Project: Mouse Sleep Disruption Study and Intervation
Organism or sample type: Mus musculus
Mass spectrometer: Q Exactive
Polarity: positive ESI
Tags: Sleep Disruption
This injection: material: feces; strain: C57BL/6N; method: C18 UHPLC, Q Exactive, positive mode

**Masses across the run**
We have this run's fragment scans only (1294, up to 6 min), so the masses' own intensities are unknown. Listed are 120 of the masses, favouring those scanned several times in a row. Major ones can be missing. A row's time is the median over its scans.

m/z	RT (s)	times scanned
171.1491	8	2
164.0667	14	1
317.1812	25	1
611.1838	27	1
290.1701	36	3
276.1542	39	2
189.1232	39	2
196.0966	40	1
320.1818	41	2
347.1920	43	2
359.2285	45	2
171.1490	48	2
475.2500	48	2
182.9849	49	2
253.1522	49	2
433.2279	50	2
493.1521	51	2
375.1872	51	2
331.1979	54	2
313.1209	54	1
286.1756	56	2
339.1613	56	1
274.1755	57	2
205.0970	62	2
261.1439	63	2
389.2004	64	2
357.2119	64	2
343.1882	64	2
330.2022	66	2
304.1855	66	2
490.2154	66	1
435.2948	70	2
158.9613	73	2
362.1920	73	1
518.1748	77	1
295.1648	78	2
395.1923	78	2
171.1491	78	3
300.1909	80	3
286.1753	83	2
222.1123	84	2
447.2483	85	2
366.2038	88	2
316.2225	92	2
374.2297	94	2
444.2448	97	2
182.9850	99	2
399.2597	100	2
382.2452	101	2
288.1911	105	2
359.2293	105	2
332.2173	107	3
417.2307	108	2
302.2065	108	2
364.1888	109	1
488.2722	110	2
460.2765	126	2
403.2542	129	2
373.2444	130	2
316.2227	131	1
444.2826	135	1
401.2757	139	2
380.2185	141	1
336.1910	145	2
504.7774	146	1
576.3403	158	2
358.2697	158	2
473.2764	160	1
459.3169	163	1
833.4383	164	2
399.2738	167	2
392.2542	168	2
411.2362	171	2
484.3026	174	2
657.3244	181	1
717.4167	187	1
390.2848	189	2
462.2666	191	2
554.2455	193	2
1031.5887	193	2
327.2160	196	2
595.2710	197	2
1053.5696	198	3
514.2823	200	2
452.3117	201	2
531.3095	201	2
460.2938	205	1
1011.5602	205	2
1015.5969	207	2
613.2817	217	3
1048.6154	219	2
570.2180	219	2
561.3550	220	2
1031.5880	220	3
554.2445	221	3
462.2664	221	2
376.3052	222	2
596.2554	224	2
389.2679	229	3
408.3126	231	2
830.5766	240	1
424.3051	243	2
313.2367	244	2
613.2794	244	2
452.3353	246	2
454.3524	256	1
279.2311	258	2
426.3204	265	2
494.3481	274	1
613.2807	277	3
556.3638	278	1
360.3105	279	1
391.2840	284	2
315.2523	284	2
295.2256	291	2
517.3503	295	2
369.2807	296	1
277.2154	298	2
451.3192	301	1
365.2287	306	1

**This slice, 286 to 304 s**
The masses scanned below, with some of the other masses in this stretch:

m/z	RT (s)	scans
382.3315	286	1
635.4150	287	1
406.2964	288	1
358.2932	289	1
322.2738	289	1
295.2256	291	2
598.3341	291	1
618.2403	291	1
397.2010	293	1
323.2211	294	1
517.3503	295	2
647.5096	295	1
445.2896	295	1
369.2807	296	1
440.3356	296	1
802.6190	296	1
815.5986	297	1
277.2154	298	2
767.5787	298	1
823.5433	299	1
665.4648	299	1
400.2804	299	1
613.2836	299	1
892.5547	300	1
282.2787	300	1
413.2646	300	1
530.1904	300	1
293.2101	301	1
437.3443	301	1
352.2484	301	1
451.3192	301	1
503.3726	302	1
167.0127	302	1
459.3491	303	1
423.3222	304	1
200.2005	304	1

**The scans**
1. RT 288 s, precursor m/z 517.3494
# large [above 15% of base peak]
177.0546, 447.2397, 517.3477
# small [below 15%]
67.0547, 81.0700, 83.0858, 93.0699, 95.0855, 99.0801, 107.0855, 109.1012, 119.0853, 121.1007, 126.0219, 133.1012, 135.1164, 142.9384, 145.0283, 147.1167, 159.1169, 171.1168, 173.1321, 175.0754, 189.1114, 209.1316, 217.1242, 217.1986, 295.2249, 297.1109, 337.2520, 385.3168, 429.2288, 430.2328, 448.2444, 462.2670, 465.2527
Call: Tentative composition C29H50NaO6+. This scan alone may not settle the call.
Peak assignments: 517.3477 = precursor; 337.2520 = C22H34NaO+; 209.1316 = C16H17+; 189.1114 = C9H17O4+; 177.0546 = C10H9O3+; 175.0754 = C11H11O2+; 173.1321 = C13H17+; 171.1168 = C13H15+; 159.1169 = C12H15+; 147.1167 = C11H15+; 145.0283 = C9H5O2+; 135.1164 = C10H15+; 133.1012 = C10H13+; 121.1007 = C9H13+; 119.0853 = C9H11+; 109.1012 = C8H13+; 107.0855 = C8H11+; 99.0801 = C6H11O+; 95.0855 = C7H11+; 93.0699 = C7H9+; 83.0858 = C6H11+; 81.0700 = C6H9+; 67.0547 = C5H7+

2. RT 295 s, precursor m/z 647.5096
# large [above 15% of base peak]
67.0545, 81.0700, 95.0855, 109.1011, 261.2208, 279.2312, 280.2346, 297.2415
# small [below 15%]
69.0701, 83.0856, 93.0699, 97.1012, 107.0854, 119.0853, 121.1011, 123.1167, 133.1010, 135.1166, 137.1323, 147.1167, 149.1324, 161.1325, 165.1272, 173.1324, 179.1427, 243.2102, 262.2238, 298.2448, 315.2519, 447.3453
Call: Tentative composition C36H71O9+. This ion alone may not settle the call.
Peak assignments: 315.2519 = C18H35O4+; 297.2415 = C18H33O3+; 279.2312 = C18H31O2+; 261.2208 = C18H29O+; 243.2102 = C18H27+; 179.1427 = C12H19O+; 173.1324 = C13H17+; 165.1272 = C11H17O+; 161.1325 = C12H17+; 149.1324 = C11H17+; 147.1167 = C11H15+; 137.1323 = C10H17+; 135.1166 = C10H15+; 133.1010 = C10H13+; 123.1167 = C9H15+; 121.1011 = C9H13+; 119.0853 = C9H11+; 109.1011 = C8H13+; 107.0854 = C8H11+; 97.1012 = C7H13+; 95.0855 = C7H11+; 93.0699 = C7H9+; 83.0856 = C6H11+; 81.0700 = C6H9+; 69.0701 = C5H9+; 67.0545 = C5H7+

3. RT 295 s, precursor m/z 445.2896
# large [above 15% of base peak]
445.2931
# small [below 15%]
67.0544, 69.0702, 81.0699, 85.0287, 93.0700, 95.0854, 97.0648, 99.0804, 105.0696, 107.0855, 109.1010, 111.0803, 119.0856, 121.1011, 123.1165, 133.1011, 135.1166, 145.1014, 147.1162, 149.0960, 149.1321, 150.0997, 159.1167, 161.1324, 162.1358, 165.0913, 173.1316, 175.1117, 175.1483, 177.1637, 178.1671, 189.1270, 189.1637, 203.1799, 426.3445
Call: Tentative composition C25H42NaO5+. This ion alone may not settle the call.
Peak assignments: 445.2931 = precursor; 203.1799 = C15H23+; 189.1637 = C14H21+; 189.1270 = C13H17O+; 177.1637 = C13H21+; 175.1483 = C13H19+; 175.1117 = C12H15O+; 173.1316 = C13H17+; 165.0913 = C10H13O2+; 161.1324 = C12H17+; 159.1167 = C12H15+; 149.1321 = C11H17+; 149.0960 = C10H13O+; 147.1162 = C11H15+; 145.1014 = C11H13+; 135.1166 = C10H15+; 133.1011 = C10H13+; 123.1165 = C9H15+; 121.1011 = C9H13+; 119.0856 = C9H11+; 111.0803 = C7H11O+; 109.1010 = C8H13+; 107.0855 = C8H11+; 105.0696 = C8H9+; 99.0804 = C6H11O+; 97.0648 = C6H9O+; 95.0854 = C7H11+; 93.0700 = C7H9+; 85.0287 = C4H5O2+; 81.0699 = C6H9+; 69.0702 = C5H9+; 67.0544 = C5H7+

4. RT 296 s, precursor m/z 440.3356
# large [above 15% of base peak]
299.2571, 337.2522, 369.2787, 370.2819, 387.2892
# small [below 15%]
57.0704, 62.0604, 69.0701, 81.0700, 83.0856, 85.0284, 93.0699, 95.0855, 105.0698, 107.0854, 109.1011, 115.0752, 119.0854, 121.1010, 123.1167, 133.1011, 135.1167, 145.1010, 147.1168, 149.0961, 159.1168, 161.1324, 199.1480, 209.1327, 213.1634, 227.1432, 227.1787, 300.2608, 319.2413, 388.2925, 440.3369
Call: Likely Cholic Acid, Methyl Ester, COC(=O)CCC(C)C1CCC2C3C(O)CC4CC(O)CCC4(C)C3CC(O)C12C or a close isomer (C25H42O5, [M+NH4]+). Likely class: Steroids and steroid derivatives.
Peak assignments: 440.3369 = precursor; 387.2892 = C25H39O3+ loss of 2 H2O + NH3; 369.2787 = C25H37O2+; 337.2522 = C24H33O+; 299.2571 = C18H35O3+; 227.1787 = C17H23+; 227.1432 = C16H19O+; 213.1634 = C16H21+; 209.1327 = C16H17+; 199.1480 = C15H19+; 161.1324 = C12H17+; 159.1168 = C12H15+; 149.0961 = C10H13O+; 147.1168 = C11H15+; 145.1010 = C11H13+; 135.1167 = C10H15+; 133.1011 = C10H13+; 123.1167 = C9H15+; 121.1010 = C9H13+; 119.0854 = C9H11+; 115.0752 = C6H11O2+; 109.1011 = C8H13+; 107.0854 = C8H11+; 105.0698 = C8H9+; 95.0855 = C7H11+; 93.0699 = C7H9+; 85.0284 = C4H5O2+; 83.0856 = C6H11+; 81.0700 = C6H9+; 69.0701 = C5H9+; 57.0704 = C4H9+
Ranked candidates for C25H42O5 [M+NH4]+: Cholic Acid, Methyl Ester, COC(=O)CCC(C)C1CCC2C3C(O)CC4CC(O)CCC4(C)C3CC(O)C12C, p=26%; CC(CC(C)C1CCC2C3C(O)CC4CC(O)CCC4(C)C3CC(O)C12C)C(=O)O, p=6%; COC(=O)CCC(C)C1CC(O)C2C3C(O)CC4CC(O)CCC4(C)C3CCC12C, p=3%; not listed, p=65%

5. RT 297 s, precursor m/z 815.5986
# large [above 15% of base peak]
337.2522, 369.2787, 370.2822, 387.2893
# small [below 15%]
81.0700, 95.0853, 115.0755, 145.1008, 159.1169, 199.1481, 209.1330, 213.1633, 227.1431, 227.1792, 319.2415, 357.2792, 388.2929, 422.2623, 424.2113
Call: Small ions: 159.1169 C12H15+, 115.0755 C6H11O2+.

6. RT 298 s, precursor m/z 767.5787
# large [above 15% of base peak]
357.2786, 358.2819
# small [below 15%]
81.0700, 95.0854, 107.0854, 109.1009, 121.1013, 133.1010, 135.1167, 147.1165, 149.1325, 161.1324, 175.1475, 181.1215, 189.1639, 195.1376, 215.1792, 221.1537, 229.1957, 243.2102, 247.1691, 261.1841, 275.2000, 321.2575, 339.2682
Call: [M+H]+ of C48H78O7; a weak lead is CC(CCC(=O)OC1CCC2(C)C(CCC3C2CC(O)C2(C)C(C(C)CCC(=O)O)CCC32)C1)C1CCC2C3CCC4CC(O)CCC4(C)C3CC(O)C12C or something close to it. Likely class: Steroids and steroid derivatives.
Peak assignments: 357.2786 = C24H37O2+; 339.2682 = C24H35O+; 321.2575 = C24H33+; 275.2000 = C18H27O2+; 261.1841 = C17H25O2+; 247.1691 = C16H23O2+; 243.2102 = C18H27+; 229.1957 = C17H25+; 221.1537 = C14H21O2+; 215.1792 = C16H23+; 195.1376 = C12H19O2+; 189.1639 = C14H21+; 181.1215 = C11H17O2+; 175.1475 = C13H19+; 161.1324 = C12H17+; 149.1325 = C11H17+; 147.1165 = C11H15+; 135.1167 = C10H15+; 133.1010 = C10H13+; 121.1013 = C9H13+; 109.1009 = C8H13+; 107.0854 = C8H11+; 95.0854 = C7H11+; 81.0700 = C6H9+

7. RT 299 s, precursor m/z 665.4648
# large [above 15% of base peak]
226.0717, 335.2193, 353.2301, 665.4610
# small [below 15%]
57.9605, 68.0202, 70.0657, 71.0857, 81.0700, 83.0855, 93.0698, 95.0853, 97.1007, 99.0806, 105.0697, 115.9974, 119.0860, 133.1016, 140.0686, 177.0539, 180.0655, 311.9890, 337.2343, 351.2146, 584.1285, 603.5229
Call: Small ions: 133.1016 C10H13+, 119.0860 C9H11+, 105.0697 C8H9+, 99.0806 C6H11O+, 97.1007 C7H13+, 95.0853 C7H11+, 93.0698 C7H9+, 83.0855 C6H11+, 81.0700 C6H9+, 71.0857 C5H11+, 70.0657 C4H8N+.

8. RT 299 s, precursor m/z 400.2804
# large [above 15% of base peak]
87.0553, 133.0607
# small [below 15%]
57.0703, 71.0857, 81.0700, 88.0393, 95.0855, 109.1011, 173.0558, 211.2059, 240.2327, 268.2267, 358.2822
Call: [M+H]+ of C20H37N3O5; a weak lead is CCCCCCCCCCCCCC(=O)NCC(=O)NC(CC(N)=O)C(=O)O or something close to it. Likely class: Carboxylic acids and derivatives.
Peak assignments: 268.2267 = C16H30NO2+; 240.2327 = C15H30NO+; 211.2059 = C14H27O+; 173.0558 = C6H9N2O4+; 133.0607 = C4H9N2O3+; 109.1011 = C8H13+; 95.0855 = C7H11+; 88.0393 = C3H6NO2+; 87.0553 = C3H7N2O+; 81.0700 = C6H9+; 71.0857 = C5H11+; 57.0703 = C4H9+

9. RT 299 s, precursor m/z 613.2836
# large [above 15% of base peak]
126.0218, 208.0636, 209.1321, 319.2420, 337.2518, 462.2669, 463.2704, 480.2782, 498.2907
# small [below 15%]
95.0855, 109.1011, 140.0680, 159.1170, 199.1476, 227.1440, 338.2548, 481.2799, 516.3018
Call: [M+NH4]+ of C26H45NO10S2; a weak lead is 3-Sulfocholyltaurine, CC(CCC(=O)NCCS(=O)(=O)O)C1CCC2C3C(O)CC4CC(OS(=O)(=O)O)CCC4(C)C3CC(O)C12C or something close to it. Likely class: Steroids and steroid derivatives.
Peak assignments: 498.2907 = C23H48NO6S2+; 462.2669 = C22H40NO9+; 227.1440 = C16H19O+; 208.0636 = C7H14NO4S+; 199.1476 = C15H19+; 159.1170 = C12H15+; 126.0218 = C2H8NO3S+; 109.1011 = C8H13+; 95.0855 = C7H11+
Ranked candidates for C26H45NO10S2 [M+NH4]+: 3-Sulfocholyltaurine, CC(CCC(=O)NCCS(=O)(=O)O)C1CCC2C3C(O)CC4CC(OS(=O)(=O)O)CCC4(C)C3CC(O)C12C, p=24%; CC(CCC(=O)NCCS(=O)(=O)O)C1CCC2C3C(OS(=O)(=O)O)CC4CC(O)CCC4(C)C3CC(O)C12C, p=14%; CC(CCC(=O)NCCS(=O)(=O)O)C1CCC2C3C(O)CC4CC(O)CCC4(C)C3CC(OS(=O)(=O)O)C12C (in silico), p=3%; not listed, p=59%

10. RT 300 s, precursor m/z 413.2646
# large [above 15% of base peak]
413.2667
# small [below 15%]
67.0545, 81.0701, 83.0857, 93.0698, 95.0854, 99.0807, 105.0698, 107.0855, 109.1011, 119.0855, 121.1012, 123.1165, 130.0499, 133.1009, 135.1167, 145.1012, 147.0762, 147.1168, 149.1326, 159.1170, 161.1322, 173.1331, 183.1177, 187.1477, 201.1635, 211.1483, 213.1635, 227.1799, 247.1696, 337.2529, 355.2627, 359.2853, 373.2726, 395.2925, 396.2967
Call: Likely formula C24H38O4 ([M+Na]+, ion C24H38NaO4+). Likely class: Steroids and steroid derivatives.
Peak assignments: 413.2667 = precursor; 337.2529 = C24H33O+; 247.1696 = C16H23O2+; 227.1799 = C17H23+; 213.1635 = C16H21+; 211.1483 = C16H19+; 201.1635 = C15H21+; 187.1477 = C14H19+; 183.1177 = C14H15+; 173.1331 = C13H17+; 161.1322 = C12H17+; 159.1170 = C12H15+; 149.1326 = C11H17+; 147.1168 = C11H15+; 145.1012 = C11H13+; 135.1167 = C10H15+; 133.1009 = C10H13+; 123.1165 = C9H15+; 121.1012 = C9H13+; 119.0855 = C9H11+; 109.1011 = C8H13+; 107.0855 = C8H11+; 105.0698 = C8H9+; 99.0807 = C6H11O+; 95.0854 = C7H11+; 93.0698 = C7H9+; 83.0857 = C6H11+; 81.0701 = C6H9+; 67.0545 = C5H7+
Ranked candidates for C24H38O4 [M+Na]+: Apocholic acid, CC(CCC(=O)O)C1CCC2=C3CCC4CC(O)CCC4(C)C3CC(O)C21C, p=21%; 3a,7k-chenodeoxy-cholic-acid, CC(CCC(=O)O)C1CCC2C3C(=O)CC4CC(O)CCC4(C)C3CCC12C, p=19%; 6beta-Hydroxy-3-oxo-5beta-cholan-24-oic Acid, CC(CCC(=O)O)C1CCC2C3CC(O)C4CC(=O)CCC4(C)C3CCC12C, p=6%; 3beta-Hydroxy-11-oxo-5beta-cholan-24-oic Acid, CC(CCC(=O)O)C1CCC2C3CCC4CC(O)CCC4(C)C3C(=O)CC12C, p=6%; not listed, p=48%

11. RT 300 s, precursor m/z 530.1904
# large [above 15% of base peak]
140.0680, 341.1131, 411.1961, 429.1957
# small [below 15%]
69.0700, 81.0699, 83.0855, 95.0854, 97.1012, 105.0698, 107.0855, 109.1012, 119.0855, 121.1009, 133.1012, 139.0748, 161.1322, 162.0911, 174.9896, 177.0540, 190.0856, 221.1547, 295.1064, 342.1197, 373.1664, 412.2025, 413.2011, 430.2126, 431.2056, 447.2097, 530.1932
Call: Small ions: 107.0855 C8H11+, 97.1012 C7H13+, 95.0854 C7H11+, 83.0855 C6H11+, 81.0699 C6H9+, 69.0700 C5H9+.

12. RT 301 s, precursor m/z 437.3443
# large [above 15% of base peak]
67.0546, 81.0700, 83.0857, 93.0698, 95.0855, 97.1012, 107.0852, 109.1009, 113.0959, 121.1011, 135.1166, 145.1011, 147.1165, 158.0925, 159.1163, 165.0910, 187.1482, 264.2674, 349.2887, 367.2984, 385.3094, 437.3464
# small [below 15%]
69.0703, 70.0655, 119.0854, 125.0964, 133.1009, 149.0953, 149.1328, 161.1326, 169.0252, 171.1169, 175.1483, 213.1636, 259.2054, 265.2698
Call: Tentative composition C26H46NO4+. What was isolated is the M+1 isotope of that ion.

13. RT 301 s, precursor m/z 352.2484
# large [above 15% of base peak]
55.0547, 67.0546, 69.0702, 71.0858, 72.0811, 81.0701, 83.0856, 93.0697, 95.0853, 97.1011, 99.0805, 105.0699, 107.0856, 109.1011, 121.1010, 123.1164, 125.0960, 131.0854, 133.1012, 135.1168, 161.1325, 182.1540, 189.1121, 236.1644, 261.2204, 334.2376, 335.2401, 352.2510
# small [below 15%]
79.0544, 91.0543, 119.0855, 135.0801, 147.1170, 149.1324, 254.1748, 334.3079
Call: Tentatively the lipid FA 18:3;O amide of glycine (C20H33NO4, [M+H]+).
Peak assignments: 352.2510 = precursor; 334.2376 = C20H32NO3+ loss of H2O; 261.2204 = C18H29O+ loss of C2H5NO3; 254.1748 = C14H24NO3+ loss of C6H10O; 236.1644 = C14H22NO2+; 189.1121 = C9H17O4+; 182.1540 = C11H20NO+; 161.1325 = C12H17+; 149.1324 = C11H17+; 147.1170 = C11H15+; 135.1168 = C10H15+; 135.0801 = C9H11O+; 133.1012 = C10H13+; 131.0854 = C10H11+; 125.0960 = C8H13O+; 123.1164 = C9H15+; 121.1010 = C9H13+; 119.0855 = C9H11+; 109.1011 = C8H13+; 107.0856 = C8H11+; 105.0699 = C8H9+; 99.0805 = C6H11O+; 97.1011 = C7H13+; 95.0853 = C7H11+; 93.0697 = C7H9+; 91.0543 = C7H7+; 83.0856 = C6H11+; 81.0701 = C6H9+; 79.0544 = C6H7+; 72.0811 = C4H10N+; 71.0858 = C5H11+; 69.0702 = C5H9+; 67.0546 = C5H7+; 55.0547 = C4H7+

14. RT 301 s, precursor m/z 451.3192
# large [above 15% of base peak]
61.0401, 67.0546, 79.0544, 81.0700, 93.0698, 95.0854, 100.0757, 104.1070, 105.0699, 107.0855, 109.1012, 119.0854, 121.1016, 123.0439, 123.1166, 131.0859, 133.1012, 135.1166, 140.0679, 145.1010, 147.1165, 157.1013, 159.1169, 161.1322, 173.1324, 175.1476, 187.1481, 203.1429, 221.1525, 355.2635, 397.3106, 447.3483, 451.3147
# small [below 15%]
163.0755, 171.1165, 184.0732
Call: Tentative composition C30H43O3+. This scan alone may not settle the call.
Peak assignments: 397.3106 = C27H41O2+ loss of C3H2O; 355.2635 = C24H35O2+ loss of C6H8O; 221.1525 = C14H21O2+; 203.1429 = C14H19O+; 187.1481 = C14H19+; 175.1476 = C13H19+; 173.1324 = C13H17+; 171.1165 = C13H15+; 163.0755 = C10H11O2+; 161.1322 = C12H17+; 159.1169 = C12H15+; 157.1013 = C12H13+; 147.1165 = C11H15+; 145.1010 = C11H13+; 135.1166 = C10H15+; 133.1012 = C10H13+; 131.0859 = C10H11+; 123.1166 = C9H15+; 123.0439 = C7H7O2+; 121.1016 = C9H13+; 119.0854 = C9H11+; 109.1012 = C8H13+; 107.0855 = C8H11+; 105.0699 = C8H9+; 95.0854 = C7H11+; 93.0698 = C7H9+; 81.0700 = C6H9+; 79.0544 = C6H7+; 67.0546 = C5H7+

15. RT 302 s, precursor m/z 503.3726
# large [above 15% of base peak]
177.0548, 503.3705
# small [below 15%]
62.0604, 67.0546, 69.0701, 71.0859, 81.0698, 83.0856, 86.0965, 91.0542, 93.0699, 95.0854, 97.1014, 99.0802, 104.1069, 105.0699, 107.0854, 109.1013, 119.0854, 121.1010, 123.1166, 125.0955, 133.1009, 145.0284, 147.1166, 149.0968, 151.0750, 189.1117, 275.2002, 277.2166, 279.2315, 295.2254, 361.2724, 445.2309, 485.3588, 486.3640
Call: Composition C31H51O5+; not identified further. This scan alone may not settle the call.
Peak assignments: 503.3705 = precursor; 361.2724 = C23H37O3+; 295.2254 = C18H31O3+; 279.2315 = C18H31O2+; 277.2166 = C18H29O2+; 275.2002 = C18H27O2+; 189.1117 = C9H17O4+; 177.0548 = C10H9O3+; 151.0750 = C9H11O2+; 149.0968 = C10H13O+; 147.1166 = C11H15+; 145.0284 = C9H5O2+; 133.1009 = C10H13+; 125.0955 = C8H13O+; 123.1166 = C9H15+; 121.1010 = C9H13+; 119.0854 = C9H11+; 109.1013 = C8H13+; 107.0854 = C8H11+; 105.0699 = C8H9+; 99.0802 = C6H11O+; 97.1014 = C7H13+; 95.0854 = C7H11+; 93.0699 = C7H9+; 91.0542 = C7H7+; 83.0856 = C6H11+; 81.0698 = C6H9+; 71.0859 = C5H11+; 69.0701 = C5H9+; 67.0546 = C5H7+

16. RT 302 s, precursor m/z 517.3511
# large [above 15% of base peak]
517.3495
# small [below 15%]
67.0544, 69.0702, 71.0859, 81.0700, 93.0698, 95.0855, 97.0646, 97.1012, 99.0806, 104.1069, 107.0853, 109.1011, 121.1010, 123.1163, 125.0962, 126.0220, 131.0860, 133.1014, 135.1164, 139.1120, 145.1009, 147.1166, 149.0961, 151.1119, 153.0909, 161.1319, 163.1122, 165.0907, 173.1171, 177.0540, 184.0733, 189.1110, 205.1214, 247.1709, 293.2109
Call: Tentative composition C31H49O6+.
Peak assignments: 517.3495 = precursor; 293.2109 = C18H29O3+; 205.1214 = C13H17O2+; 189.1110 = C9H17O4+; 177.0540 = C10H9O3+; 173.1171 = C9H17O3+; 165.0907 = C10H13O2+; 163.1122 = C11H15O+; 161.1319 = C12H17+; 153.0909 = C9H13O2+; 151.1119 = C10H15O+; 149.0961 = C10H13O+; 147.1166 = C11H15+; 145.1009 = C11H13+; 139.1120 = C9H15O+; 135.1164 = C10H15+; 133.1014 = C10H13+; 131.0860 = C10H11+; 125.0962 = C8H13O+; 123.1163 = C9H15+; 121.1010 = C9H13+; 109.1011 = C8H13+; 107.0853 = C8H11+; 99.0806 = C6H11O+; 97.1012 = C7H13+; 97.0646 = C6H9O+; 95.0855 = C7H11+; 93.0698 = C7H9+; 81.0700 = C6H9+; 71.0859 = C5H11+; 69.0702 = C5H9+; 67.0544 = C5H7+
Ranked candidates for C31H48O6 [M+H]+: Fusidic acid, CC(=O)OC1CC2(C)C(CC(O)C3C4(C)CCC(O)C(C)C4CCC32C)C1=C(CCC=C(C)C)C(=O)O, p=10%; not listed, p=90%

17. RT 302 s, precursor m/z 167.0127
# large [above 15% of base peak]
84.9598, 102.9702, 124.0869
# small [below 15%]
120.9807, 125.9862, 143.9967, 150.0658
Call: Reads as calcium adduct ion (CaC5H7N2O2+).

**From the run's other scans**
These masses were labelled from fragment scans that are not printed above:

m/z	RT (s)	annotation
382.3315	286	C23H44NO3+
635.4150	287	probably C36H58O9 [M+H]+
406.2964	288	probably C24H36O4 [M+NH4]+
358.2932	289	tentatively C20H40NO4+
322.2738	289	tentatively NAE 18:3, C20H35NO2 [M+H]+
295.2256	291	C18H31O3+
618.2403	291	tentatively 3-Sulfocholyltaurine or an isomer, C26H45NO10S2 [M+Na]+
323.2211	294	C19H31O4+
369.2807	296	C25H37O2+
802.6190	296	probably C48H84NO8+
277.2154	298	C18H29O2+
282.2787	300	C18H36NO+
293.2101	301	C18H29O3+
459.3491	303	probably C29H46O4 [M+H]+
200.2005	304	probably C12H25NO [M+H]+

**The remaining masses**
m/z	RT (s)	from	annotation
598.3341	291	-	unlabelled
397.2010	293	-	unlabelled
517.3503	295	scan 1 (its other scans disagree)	tentatively C29H50NaO6+
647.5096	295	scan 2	tentatively C36H71O9+
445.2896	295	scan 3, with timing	probably [M+Na]+ of the molecule that gives 440.3356 (likely Cholic Acid, Methyl Ester or an isomer)
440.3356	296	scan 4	likely Cholic Acid, Methyl Ester or an isomer, C25H42O5 [M+NH4]+
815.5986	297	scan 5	unlabelled
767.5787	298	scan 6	tentatively CC(CCC(=O)OC1CCC2(C)C(CCC3C2CC(O)C2(C)C(C(C)CCC(=O)O)CCC32)C1)C1CCC2C3CCC4CC(O)CCC4(C)C3CC(O)C12C or an isomer, C48H78O7 [M+H]+
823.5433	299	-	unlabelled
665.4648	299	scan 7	unlabelled
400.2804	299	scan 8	tentatively CCCCCCCCCCCCCC(=O)NCC(=O)NC(CC(N)=O)C(=O)O or an isomer, C20H37N3O5 [M+H]+
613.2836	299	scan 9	tentatively 3-Sulfocholyltaurine or an isomer, C26H45NO10S2 [M+NH4]+
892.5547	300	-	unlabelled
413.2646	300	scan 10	probably C24H38O4 [M+Na]+
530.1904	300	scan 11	unlabelled
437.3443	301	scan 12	perhaps an isotope peak of C26H46NO4+
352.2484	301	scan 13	tentatively FA 18:3;O amide of glycine, C20H33NO4 [M+H]+
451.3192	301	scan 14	tentatively C30H43O3+
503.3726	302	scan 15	probably C31H51O5+
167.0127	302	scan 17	probably a calcium adduct ion
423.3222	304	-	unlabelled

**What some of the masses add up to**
- At 296 s, 2 masses probably come from one molecule, likely Cholic Acid, Methyl Ester or an isomer (C25H42O5): 440.3356 [M+NH4]+ and 445.2896 [M+Na]+.